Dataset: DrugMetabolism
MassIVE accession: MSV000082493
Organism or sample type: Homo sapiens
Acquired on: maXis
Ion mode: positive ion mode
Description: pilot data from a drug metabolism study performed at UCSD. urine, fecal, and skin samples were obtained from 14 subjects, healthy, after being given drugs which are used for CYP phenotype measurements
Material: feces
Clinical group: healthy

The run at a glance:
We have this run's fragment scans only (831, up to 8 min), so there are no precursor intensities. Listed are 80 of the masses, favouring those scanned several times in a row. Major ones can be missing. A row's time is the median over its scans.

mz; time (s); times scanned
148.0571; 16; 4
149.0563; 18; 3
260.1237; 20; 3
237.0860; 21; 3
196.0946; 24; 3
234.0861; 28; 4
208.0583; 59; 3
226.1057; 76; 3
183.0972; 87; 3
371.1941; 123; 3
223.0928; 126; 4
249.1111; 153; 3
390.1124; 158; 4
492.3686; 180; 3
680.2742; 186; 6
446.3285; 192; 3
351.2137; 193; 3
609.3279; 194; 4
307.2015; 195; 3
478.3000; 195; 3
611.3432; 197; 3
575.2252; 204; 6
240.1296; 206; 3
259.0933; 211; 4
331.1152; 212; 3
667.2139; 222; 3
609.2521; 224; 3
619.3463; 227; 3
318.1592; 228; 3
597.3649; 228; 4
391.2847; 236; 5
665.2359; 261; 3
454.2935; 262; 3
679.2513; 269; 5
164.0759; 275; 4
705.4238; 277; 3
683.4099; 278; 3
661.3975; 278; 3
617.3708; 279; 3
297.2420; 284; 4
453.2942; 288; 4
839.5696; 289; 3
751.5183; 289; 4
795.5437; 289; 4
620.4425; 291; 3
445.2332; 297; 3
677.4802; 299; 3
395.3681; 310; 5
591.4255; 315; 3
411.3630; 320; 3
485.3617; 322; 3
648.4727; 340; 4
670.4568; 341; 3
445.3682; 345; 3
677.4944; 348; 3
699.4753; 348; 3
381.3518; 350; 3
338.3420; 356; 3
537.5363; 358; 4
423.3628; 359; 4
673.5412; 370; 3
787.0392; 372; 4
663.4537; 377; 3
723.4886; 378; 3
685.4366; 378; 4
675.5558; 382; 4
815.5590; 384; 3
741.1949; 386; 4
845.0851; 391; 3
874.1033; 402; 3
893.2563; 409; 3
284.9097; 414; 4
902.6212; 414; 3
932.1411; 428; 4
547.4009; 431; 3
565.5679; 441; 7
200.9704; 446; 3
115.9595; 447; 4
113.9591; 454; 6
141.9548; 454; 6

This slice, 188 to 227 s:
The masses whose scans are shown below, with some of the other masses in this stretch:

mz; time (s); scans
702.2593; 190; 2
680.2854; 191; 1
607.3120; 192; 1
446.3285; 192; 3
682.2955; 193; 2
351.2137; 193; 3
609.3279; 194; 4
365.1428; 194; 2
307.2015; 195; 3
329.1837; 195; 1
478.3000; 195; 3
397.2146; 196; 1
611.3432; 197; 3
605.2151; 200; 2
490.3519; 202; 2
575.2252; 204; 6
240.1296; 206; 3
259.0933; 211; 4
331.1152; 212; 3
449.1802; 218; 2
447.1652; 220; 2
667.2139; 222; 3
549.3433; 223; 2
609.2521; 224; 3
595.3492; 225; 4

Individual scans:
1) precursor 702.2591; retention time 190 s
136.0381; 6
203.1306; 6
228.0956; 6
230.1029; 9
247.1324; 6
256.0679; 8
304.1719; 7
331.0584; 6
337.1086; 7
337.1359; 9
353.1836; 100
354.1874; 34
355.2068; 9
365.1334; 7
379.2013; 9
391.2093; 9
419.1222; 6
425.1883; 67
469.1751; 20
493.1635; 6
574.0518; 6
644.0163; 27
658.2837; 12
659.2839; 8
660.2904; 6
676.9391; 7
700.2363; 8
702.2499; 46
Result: Candidate ion formulas, none certain: C31H44NO17+ 0.28. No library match.

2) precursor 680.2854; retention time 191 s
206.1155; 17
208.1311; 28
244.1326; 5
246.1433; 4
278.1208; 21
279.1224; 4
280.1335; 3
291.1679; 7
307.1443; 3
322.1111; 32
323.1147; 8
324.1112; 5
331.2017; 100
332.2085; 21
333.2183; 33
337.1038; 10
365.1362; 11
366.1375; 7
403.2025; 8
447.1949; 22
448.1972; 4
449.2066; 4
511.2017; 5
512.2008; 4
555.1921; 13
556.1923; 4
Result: Candidate ion formulas, none certain: C40H42NO9+ 0.12. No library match.

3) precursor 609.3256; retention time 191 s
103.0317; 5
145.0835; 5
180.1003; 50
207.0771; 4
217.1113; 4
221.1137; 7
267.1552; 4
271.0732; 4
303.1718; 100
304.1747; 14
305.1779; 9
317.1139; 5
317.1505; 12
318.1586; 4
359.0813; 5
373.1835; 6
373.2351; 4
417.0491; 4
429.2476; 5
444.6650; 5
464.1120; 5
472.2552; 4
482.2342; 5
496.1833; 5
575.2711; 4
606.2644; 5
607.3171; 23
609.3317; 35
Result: Ion C33H45N4O7+, likely [M+H]+ of C33H44N4O7; structure open. Likely class: Tetrapyrroles and derivatives. A better scan would help confirm this.
Fragment ions:
  609.3317: C33H45N4O7+ (precursor)
  482.2342: C31H32NO4+
  472.2552: C29H34N3O3+
  373.1835: C19H25N4O4+
  318.1586: C20H20N3O+
  271.0732: C19H11O2+
  221.1137: C8H17N2O5+
  207.0771: C10H11N2O3+
  180.1003: C10H14NO2+
Ranked candidates for C33H44N4O7 [M+H]+:
  CCC1=C(C)C(Cc2[nH]c(Cc3[nH]c(CC4NC(=O)C(C)=C4CCO)c(C)c3CCC(=O)O)c(CCC(=O)O)c2C)NC1=O: 0.22
  CC=C1C(=O)NC(Cc2[nH]c(Cc3[nH]c(=CC4NC(=O)C(C)C4CC)c(=CO)c3CCC(=O)O)c(CCC(=O)O)c2C)C1C: 0.03
  CCC1C(=O)NC(Cc2[nH]c(Cc3[nH]c(C=C4NC(=O)C(C)C4CC)c(C)c3CCC(=O)O)c(CCC(=O)O)c2C)C1=CO: 0.03
  none of these: 0.72

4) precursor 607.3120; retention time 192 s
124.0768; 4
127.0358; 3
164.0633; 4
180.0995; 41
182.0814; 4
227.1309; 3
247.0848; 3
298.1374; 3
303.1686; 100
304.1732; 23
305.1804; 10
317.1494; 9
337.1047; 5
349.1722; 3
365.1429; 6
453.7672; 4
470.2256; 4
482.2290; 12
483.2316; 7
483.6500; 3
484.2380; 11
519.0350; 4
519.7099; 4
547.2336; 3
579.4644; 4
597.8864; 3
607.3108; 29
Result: Ion C33H43N4O7+, likely [M+H]+ of C33H42N4O7; structure open. Likely class: Tetrapyrroles and derivatives. A better scan would help confirm this.
Fragment ions:
  607.3108: C33H43N4O7+ (precursor)
  484.2380: C26H34N3O6+
  483.2316: C28H35O7+
  365.1429: C16H21N4O6+
  305.1804: C12H25N4O5+
  303.1686: C17H23N2O3+
  182.0814: C9H12NO3+

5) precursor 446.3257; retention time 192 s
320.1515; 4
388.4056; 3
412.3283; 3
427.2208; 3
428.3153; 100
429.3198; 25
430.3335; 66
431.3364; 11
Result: The ion is C27H44NO4+.

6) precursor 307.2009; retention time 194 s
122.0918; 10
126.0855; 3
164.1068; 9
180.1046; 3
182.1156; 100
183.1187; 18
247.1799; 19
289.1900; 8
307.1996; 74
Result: Ion C17H27N2O3+, likely [M+H]+ of C17H26N2O3; structure open.
Fragment ions:
  307.1996: C17H27N2O3+ (precursor)
  289.1900: C17H25N2O2+ (loss of H2O)
  247.1799: C15H23N2O+ (loss of C2H4O2)
  182.1156: C10H16NO2+
  164.1068: C10H14NO+

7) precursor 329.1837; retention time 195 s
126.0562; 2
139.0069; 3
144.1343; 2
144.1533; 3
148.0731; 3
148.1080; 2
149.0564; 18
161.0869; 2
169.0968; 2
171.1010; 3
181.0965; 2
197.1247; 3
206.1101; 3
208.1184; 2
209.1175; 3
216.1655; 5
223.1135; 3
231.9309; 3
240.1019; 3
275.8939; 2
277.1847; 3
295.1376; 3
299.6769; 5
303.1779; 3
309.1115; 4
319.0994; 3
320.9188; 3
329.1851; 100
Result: Comes out with scan 6, and the two masses fit one molecule, C17H26N2O3, as [M+H]+ there and [M+Na]+ here. The ion is then C17H26N2NaO3+.

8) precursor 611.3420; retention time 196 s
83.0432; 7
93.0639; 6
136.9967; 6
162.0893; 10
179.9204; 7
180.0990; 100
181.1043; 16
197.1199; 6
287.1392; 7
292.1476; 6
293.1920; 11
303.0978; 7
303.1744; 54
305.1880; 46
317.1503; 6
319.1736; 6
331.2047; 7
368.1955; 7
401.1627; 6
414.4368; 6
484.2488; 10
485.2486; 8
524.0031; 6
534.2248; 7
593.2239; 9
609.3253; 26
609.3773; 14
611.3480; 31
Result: Ion C33H47N4O7+, likely [M+H]+ of C33H46N4O7; structure open. Likely class: Tetrapyrroles and derivatives. A better scan would help confirm this.
Fragment ions:
  611.3480: C33H47N4O7+ (precursor)
  485.2486: C28H37O7+
  484.2488: C31H34NO4+
  368.1955: C21H26N3O3+
  331.2047: C24H27O+
  305.1880: C22H25O+
  303.1744: C22H23O+
  293.1920: C14H29O6+
  292.1476: C11H22N3O6+
  93.0639: C2H9N2O2+

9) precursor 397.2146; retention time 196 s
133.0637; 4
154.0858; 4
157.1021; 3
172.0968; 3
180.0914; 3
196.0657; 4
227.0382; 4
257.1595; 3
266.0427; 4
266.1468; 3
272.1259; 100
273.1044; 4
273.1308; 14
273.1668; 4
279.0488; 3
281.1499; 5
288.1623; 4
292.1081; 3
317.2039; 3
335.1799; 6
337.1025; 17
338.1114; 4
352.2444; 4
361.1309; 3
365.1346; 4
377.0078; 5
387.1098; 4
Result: Best ion formula, uncertain: C23H29N2O4+. A better scan would help confirm this.
Fragment ions:
  272.1259: C16H18NO3+

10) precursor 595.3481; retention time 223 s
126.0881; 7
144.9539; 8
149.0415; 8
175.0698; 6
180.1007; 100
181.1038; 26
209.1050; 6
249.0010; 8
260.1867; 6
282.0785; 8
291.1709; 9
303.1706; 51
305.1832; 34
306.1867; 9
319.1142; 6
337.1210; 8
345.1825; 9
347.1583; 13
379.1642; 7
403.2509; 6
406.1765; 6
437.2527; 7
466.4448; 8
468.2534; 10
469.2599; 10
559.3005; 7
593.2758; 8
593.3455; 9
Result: Best ion formula, uncertain: C33H47N4O6+. Likely class: Tetrapyrroles and derivatives.
Fragment ions:
  468.2534: C31H34NO3+
  406.1765: C23H24N3O4+
  379.1642: C22H23N2O4+
  347.1583: C18H23N2O5+
  209.1050: C14H13N2+
  180.1007: C10H14NO2+
  175.0698: C6H11N2O4+

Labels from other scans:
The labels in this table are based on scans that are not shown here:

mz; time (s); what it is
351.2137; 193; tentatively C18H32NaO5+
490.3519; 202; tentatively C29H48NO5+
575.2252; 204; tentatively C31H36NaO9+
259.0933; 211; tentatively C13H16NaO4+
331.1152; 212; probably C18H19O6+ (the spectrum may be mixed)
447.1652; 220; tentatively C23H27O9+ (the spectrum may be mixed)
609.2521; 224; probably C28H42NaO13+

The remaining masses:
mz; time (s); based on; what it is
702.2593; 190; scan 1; not assigned
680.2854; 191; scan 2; not assigned
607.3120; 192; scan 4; probably C33H42N4O7 [M+H]+
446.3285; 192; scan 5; probably C27H44NO4+
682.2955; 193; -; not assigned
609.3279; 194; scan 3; probably C33H44N4O7 [M+H]+
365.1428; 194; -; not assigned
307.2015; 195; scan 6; probably C17H26N2O3 [M+H]+
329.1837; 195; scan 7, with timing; probably [M+Na]+ of the molecule that gives 307.2015 (C17H26N2O3)
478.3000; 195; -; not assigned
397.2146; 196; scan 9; tentatively C23H29N2O4+
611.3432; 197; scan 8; probably C33H46N4O7 [M+H]+
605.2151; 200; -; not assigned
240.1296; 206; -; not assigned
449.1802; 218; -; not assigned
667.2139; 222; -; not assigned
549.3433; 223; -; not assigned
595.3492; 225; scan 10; tentatively C33H47N4O6+

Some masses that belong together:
- At 195 s, 2 masses probably come from one molecule, C17H26N2O3: 307.2015 [M+H]+ and 329.1837 [M+Na]+.